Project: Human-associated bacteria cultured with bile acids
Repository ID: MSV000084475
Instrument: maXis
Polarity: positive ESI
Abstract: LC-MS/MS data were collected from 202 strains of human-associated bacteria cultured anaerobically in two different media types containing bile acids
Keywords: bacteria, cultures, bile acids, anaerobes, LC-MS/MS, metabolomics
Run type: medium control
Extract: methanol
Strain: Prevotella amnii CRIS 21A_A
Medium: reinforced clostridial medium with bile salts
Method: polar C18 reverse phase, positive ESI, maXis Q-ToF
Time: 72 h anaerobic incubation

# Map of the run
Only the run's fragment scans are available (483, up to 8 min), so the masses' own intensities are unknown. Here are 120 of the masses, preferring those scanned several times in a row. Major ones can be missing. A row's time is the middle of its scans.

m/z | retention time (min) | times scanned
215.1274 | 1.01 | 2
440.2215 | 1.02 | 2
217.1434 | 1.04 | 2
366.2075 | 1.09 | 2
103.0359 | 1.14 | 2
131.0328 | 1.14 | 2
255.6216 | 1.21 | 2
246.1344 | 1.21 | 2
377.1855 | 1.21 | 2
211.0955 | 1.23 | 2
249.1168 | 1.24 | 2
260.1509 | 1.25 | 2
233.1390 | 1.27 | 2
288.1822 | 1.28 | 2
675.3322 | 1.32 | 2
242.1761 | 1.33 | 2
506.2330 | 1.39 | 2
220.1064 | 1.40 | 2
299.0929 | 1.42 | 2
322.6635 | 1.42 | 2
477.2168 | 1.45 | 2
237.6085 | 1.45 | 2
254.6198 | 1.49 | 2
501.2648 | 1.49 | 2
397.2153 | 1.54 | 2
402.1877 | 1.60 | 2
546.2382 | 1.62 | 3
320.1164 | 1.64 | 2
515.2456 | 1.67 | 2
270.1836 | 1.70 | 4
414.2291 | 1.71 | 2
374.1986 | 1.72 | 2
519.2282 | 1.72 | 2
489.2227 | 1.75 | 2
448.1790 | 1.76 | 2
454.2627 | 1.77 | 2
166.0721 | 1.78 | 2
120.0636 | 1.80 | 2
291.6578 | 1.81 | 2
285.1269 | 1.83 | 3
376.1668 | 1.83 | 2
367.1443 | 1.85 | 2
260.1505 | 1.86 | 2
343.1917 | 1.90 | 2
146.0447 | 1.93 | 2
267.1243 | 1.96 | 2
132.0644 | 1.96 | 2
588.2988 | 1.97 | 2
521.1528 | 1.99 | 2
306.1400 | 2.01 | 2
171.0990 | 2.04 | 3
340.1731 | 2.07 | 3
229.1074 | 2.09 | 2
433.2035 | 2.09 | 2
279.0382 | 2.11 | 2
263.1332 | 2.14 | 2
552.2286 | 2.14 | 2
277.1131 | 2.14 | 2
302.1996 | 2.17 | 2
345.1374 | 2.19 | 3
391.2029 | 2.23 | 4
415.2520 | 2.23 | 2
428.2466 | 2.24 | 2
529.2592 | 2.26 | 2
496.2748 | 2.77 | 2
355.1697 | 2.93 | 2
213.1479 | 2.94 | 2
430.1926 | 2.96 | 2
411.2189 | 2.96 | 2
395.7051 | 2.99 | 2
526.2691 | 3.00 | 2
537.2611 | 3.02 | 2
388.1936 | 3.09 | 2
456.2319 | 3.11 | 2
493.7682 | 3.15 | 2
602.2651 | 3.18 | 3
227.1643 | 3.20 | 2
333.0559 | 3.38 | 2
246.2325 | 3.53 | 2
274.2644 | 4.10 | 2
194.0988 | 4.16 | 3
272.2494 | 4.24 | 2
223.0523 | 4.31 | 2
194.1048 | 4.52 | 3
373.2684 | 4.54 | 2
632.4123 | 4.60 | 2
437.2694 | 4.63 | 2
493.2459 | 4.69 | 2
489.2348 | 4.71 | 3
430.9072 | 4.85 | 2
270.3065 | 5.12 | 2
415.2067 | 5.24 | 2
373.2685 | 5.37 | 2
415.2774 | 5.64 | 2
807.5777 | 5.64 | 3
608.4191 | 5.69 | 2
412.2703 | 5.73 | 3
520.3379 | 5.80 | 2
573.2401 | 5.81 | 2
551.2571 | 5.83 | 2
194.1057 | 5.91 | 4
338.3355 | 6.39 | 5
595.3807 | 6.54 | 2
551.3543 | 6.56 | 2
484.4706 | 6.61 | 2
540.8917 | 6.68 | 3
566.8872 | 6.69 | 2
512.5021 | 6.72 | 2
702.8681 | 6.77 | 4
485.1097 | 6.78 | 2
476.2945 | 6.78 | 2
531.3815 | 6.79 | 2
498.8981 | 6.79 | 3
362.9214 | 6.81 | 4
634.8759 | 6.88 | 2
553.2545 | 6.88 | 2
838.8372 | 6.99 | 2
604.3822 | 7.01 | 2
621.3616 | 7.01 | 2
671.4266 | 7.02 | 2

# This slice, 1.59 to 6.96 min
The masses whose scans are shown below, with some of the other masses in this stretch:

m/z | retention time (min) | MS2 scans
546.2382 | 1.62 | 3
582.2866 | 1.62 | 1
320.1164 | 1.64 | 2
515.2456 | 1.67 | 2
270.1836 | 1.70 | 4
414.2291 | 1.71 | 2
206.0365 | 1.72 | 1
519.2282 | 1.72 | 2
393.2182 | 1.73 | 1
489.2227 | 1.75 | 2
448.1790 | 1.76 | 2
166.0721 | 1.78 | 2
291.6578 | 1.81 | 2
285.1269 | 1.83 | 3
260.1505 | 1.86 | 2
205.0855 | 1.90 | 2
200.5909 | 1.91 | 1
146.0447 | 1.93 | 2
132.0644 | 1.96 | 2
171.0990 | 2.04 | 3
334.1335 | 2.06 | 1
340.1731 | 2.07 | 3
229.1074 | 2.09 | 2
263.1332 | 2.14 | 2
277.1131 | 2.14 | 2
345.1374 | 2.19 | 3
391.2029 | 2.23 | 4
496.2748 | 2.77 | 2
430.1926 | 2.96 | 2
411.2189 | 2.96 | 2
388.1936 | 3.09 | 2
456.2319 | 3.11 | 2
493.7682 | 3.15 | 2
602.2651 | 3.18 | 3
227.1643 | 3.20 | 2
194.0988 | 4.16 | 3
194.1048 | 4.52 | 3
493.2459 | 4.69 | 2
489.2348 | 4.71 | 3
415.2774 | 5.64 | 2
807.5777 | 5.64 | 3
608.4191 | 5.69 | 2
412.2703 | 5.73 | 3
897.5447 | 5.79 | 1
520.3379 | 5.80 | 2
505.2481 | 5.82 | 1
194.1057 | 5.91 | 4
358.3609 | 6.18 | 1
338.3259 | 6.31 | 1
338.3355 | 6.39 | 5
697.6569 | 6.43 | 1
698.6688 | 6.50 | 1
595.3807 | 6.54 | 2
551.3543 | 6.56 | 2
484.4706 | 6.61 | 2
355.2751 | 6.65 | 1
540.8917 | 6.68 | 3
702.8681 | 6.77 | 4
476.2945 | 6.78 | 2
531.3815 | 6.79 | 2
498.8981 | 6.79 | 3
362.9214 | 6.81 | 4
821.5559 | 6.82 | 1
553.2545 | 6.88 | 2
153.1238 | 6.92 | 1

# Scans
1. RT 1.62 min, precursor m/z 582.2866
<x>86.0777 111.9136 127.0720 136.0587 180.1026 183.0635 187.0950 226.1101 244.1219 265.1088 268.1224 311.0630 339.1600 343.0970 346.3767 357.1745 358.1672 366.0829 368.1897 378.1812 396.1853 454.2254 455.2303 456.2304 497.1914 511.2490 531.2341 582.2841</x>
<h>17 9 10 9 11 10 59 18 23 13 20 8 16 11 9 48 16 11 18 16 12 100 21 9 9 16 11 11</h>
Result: Ion formula probably C25H40N7O9+. A better scan would help confirm this.
Peak formulas, by exact mass: m/z 180.1026 C10H14NO2+ | m/z 226.1101 C14H14N2O+• | m/z 244.1219 C14H16N2O2+• | m/z 265.1088 C15H13N4O+ | m/z 311.0630 C11H11N4O7+ | m/z 358.1672 C9H24N7O8+ | m/z 366.0829 C16H16NO9+ | m/z 378.1812 C22H24N3O3+ | m/z 454.2254 C15H32N7O9+ (loss of C10H8) | m/z 511.2490 C22H35N6O8+ (loss of C3H5NO) | m/z 531.2341 C25H33N5O8+• | m/z 582.2841 C25H40N7O9+ (precursor)

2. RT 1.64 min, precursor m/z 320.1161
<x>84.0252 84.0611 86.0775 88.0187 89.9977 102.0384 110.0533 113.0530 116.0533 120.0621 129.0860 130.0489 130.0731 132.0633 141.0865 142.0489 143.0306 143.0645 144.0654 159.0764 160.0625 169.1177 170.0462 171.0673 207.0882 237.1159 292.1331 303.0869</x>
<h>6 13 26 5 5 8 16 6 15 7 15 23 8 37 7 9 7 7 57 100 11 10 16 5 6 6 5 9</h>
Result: Fragments with one fitting formula: 144.0654 C6H10NO3+, 130.0489 C5H8NO3+.

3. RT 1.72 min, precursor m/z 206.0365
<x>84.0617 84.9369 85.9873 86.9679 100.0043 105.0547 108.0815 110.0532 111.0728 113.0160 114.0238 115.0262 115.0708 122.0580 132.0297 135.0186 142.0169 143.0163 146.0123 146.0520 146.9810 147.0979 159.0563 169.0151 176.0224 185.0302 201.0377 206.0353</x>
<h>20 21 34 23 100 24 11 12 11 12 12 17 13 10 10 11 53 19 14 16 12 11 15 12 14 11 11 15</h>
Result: Not annotated.

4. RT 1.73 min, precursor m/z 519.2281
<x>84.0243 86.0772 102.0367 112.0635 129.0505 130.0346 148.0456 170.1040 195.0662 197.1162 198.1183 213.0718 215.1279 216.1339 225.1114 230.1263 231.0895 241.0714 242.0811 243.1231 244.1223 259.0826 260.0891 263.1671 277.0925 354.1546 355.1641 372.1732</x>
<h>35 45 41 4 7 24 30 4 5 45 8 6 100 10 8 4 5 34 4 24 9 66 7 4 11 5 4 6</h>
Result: Ion C21H35N4O11+, likely [M+H]+ of C21H34N4O11; structure open. A better scan would help confirm this.
Candidates for C21H34N4O11 [M+H]+, with the chance of each: CC(C)CC(NC(=O)C(N)CCC(=O)O)C(=O)NC(CCC(=O)O)C(=O)NC(CCC(=O)O)C(=O)O (in silico), p=7% | CCC(C)C(NC(=O)C(N)CCC(=O)O)C(=O)NC(CCC(=O)O)C(=O)NC(CCC(=O)O)C(=O)O (in silico), p=3% | not listed, p=90%
Peak formulas, by exact mass: m/z 197.1162 C11H17O3+ | m/z 213.0718 C5H13N2O7+ | m/z 225.1114 C12H17O4+ | m/z 354.1546 C17H24NO7+ (loss of C4H11N3O4)

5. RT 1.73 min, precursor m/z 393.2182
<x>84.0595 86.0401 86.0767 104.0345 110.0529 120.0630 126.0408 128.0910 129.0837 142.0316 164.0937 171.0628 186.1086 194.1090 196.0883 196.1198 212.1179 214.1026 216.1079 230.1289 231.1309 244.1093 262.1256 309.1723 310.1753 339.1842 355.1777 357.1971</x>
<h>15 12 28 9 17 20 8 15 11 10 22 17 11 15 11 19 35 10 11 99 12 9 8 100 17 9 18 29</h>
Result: Losses from the precursor: 2 H2O to 357.1971. Fragments with one fitting formula: 104.0345 C3H6NO3+.

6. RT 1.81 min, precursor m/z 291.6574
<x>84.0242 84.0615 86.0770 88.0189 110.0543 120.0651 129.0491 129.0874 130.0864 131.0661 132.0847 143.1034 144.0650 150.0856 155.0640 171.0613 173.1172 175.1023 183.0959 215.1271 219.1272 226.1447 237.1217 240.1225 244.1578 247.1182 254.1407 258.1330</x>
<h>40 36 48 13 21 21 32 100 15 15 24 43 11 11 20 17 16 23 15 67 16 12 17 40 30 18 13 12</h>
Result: Not annotated.

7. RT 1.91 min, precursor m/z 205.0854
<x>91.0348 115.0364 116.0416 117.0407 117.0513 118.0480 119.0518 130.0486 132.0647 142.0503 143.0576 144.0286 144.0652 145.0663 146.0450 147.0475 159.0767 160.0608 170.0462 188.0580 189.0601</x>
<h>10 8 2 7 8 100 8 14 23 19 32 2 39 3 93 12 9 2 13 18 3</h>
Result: Losses from the precursor: NH3 to 188.0580.

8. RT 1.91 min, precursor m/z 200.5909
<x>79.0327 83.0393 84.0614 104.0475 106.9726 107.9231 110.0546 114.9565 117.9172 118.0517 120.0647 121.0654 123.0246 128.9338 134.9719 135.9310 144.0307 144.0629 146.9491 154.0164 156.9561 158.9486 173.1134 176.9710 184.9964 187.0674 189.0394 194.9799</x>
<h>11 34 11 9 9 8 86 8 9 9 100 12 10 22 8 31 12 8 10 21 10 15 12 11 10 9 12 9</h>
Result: Unassigned.

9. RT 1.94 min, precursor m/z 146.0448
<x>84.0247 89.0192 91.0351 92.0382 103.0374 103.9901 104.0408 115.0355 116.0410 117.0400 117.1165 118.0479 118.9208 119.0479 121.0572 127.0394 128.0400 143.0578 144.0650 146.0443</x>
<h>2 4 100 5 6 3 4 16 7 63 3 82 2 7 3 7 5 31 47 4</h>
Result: No confident match or formula.

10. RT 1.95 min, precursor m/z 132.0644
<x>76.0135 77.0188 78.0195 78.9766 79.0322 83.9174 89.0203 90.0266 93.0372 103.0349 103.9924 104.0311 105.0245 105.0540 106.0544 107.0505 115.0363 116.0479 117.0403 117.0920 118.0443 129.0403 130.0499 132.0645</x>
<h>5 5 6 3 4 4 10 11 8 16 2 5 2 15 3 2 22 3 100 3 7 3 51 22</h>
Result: Losses from the precursor: HCN to 105.0540. Fragments with one fitting formula: 130.0499 C5H8NO3+, 105.0540 C4H9O3+.

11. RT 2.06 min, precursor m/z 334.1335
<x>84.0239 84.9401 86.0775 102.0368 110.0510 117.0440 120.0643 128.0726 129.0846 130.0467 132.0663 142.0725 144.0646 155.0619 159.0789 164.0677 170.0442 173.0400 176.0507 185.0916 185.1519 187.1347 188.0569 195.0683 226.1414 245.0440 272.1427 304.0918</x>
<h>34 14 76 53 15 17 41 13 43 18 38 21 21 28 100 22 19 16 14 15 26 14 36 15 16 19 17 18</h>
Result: Fragments with one fitting formula: 132.0663 C5H10NO3+, 117.0440 C7H5N2+.

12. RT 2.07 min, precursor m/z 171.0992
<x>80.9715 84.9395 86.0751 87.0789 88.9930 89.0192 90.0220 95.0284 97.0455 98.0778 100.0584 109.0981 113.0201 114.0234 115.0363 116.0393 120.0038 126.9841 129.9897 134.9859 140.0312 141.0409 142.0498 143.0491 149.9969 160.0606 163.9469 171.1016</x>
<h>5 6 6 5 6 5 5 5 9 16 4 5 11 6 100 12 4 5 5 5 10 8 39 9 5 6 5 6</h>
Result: Ion formula probably C7H16NaO3+.
Candidates for C7H16O3 [M+Na]+, with the chance of each: 3-[(2-methylpropan-2-yl)oxy]propane-1,2-diol, CC(C)(C)OCC(O)CO, p=29% | 2-[(2-methylpropan-2-yl)oxy]propane-1,3-diol, CC(C)(C)OC(CO)CO, p=6% | not listed, p=65%
Peak formulas, by exact mass: m/z 113.0201 C3H6NaO3+ (loss of C4H10) | m/z 115.0363 C3H8NaO3+ (loss of C4H8)

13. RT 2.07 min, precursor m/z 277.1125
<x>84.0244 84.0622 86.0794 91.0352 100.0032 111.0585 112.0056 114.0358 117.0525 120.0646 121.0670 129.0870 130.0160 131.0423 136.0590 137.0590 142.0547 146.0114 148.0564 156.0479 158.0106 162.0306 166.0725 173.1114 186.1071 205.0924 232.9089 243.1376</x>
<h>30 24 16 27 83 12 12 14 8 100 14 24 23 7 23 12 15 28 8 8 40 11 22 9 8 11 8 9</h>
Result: Fragments with one fitting formula: 120.0646 C4H10NO3+, 100.0032 C3H2NO3+.

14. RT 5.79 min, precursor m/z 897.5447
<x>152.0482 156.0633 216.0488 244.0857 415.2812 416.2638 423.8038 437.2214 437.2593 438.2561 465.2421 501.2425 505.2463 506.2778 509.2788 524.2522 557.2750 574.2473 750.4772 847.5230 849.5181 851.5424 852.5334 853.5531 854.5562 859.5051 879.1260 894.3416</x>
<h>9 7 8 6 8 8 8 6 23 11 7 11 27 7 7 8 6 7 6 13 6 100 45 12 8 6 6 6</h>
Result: Losses from the precursor: CO2 to 853.5531, CH2O2 to 851.5424.

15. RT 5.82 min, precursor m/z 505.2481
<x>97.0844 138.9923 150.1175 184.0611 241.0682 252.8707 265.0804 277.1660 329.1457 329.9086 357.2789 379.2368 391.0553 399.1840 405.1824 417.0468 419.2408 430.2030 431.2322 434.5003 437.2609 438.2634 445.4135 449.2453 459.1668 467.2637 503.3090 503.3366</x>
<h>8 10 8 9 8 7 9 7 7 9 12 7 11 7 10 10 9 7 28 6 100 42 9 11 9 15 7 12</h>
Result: Ion formula probably C25H37N4O5S+. A better scan would help confirm this.

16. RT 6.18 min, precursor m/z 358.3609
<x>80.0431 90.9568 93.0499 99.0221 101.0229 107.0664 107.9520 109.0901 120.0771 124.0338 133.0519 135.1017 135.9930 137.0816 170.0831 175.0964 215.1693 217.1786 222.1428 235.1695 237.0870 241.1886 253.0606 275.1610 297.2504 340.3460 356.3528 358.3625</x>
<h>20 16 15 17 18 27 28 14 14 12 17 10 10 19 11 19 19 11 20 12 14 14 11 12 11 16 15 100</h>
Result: Fragments with one fitting formula: 135.1017 C6H15O3+, 101.0229 C4H5O3+.

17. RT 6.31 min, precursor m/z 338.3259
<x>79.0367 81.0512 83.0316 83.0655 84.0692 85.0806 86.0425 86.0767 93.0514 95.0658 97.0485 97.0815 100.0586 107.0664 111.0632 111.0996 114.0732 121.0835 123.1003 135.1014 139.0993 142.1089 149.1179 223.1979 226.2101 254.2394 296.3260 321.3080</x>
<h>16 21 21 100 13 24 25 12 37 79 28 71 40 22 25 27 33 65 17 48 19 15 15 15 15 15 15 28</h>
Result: Fragments with one fitting formula: 135.1014 C6H15O3+.

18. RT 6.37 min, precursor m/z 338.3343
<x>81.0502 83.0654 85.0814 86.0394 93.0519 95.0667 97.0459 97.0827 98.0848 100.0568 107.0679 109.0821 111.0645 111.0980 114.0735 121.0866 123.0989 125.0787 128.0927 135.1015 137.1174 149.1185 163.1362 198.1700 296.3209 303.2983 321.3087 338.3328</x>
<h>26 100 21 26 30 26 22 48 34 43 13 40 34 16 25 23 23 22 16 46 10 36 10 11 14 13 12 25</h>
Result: Losses from the precursor: NH3 to 321.3087, H2O + NH3 to 303.2983. Fragments with one fitting formula: 135.1015 C6H15O3+, 121.0866 C5H13O3+.

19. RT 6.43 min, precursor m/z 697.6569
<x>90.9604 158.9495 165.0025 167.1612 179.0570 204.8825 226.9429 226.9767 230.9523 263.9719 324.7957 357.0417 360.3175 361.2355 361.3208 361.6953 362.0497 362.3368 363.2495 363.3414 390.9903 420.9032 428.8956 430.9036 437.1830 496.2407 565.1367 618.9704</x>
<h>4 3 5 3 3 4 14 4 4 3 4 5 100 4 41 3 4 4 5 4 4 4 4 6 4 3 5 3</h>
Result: Composition C44H86N2NaO2+; not identified further. A better scan would help confirm this. Much of the strong signal is not assigned to this ion.

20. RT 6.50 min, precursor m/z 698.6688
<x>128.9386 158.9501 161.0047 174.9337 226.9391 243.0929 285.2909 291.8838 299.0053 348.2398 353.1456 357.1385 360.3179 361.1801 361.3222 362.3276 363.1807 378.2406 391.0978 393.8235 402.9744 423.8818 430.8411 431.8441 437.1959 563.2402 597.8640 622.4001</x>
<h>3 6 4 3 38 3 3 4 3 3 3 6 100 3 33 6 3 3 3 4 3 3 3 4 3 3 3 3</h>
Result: Ion formula probably C43H88NO5+. A better scan would help confirm this. Much of the strong signal is not assigned to this ion.

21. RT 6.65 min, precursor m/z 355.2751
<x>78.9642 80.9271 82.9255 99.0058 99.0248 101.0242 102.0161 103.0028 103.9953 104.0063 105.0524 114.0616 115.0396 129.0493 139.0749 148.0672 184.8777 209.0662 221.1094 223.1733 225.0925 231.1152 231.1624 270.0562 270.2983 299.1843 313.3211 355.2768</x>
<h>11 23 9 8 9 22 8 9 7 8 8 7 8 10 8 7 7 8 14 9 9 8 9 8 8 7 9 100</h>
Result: Fragments with one fitting formula: 115.0396 C5H7O3+, 103.0028 C3H3O4+, 101.0242 C4H5O3+.

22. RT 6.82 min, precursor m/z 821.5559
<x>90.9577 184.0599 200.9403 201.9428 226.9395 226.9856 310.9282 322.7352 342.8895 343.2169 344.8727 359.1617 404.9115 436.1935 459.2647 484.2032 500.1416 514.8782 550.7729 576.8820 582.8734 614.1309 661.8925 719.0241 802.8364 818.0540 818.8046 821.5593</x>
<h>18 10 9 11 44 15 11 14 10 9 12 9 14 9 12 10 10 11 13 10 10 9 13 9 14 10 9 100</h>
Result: Ion formula probably C48H78NaO9+. Another ion of the same compound would help confirm this. Much of the strong signal is not assigned to this ion.

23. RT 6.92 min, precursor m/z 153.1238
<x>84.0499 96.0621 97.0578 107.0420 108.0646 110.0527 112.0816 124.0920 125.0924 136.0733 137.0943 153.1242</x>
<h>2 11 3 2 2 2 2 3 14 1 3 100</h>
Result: Losses from the precursor: C2H4 to 125.0924. Fragments with one fitting formula: 108.0646 C3H10NO3+.

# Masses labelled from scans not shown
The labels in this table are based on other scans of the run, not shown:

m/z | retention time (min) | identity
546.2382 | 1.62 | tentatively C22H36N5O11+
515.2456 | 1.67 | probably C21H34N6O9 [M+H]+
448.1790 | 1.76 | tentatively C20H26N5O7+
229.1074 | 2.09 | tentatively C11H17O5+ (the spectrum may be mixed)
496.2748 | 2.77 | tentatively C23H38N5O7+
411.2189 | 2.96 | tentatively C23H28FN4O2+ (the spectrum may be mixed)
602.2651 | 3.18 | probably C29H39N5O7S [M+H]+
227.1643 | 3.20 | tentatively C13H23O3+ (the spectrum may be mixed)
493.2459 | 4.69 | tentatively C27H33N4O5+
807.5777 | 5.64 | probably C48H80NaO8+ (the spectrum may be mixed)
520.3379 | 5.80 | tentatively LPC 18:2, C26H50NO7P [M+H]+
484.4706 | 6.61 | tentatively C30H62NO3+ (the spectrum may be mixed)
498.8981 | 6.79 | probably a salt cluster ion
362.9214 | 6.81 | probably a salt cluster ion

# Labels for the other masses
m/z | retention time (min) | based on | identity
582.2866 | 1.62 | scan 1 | tentatively C25H40N7O9+
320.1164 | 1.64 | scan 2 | unassigned
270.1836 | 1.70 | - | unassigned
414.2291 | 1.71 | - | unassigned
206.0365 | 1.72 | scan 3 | unassigned
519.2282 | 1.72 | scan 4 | probably C21H34N4O11 [M+H]+
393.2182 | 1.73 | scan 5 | unassigned
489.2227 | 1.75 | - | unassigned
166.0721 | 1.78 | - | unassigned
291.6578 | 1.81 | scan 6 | unassigned
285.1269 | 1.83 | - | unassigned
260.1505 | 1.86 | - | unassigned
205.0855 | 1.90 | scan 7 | unassigned
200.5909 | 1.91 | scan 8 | unassigned
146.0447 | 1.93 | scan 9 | unassigned
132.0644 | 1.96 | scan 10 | unassigned
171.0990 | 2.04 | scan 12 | tentatively C7H16NaO3+
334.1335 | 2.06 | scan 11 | unassigned
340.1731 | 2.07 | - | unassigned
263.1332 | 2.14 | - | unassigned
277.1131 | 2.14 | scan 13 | unassigned
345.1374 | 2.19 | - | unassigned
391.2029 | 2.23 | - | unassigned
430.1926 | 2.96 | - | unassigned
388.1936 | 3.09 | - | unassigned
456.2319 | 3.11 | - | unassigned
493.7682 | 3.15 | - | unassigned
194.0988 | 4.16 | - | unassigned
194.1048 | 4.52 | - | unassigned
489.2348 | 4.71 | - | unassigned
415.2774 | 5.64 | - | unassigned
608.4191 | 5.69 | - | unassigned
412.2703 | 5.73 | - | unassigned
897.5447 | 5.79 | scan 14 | unassigned
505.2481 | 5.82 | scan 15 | tentatively C25H37N4O5S+
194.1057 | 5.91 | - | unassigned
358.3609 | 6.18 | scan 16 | unassigned
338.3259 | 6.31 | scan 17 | unassigned
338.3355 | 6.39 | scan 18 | unassigned
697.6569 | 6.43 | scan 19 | probably C44H86N2NaO2+ (the spectrum may be mixed)
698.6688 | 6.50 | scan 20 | tentatively C43H88NO5+ (the spectrum may be mixed)
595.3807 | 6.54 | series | likely a PEG-type polymer or detergent, in a series 44.026 Da apart in neutral mass
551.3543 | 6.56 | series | likely a PEG-type polymer or detergent, in a series 44.026 Da apart in neutral mass
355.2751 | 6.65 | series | likely a PEG-type polymer or detergent, in a series 44.026 Da apart in neutral mass
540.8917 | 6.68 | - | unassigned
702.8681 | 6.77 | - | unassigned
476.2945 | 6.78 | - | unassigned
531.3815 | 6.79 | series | likely a PEG-type polymer or detergent, in a series 44.026 Da apart in neutral mass
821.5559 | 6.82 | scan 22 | tentatively C48H78NaO9+ (the spectrum may be mixed)
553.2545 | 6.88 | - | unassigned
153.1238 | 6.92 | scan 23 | unassigned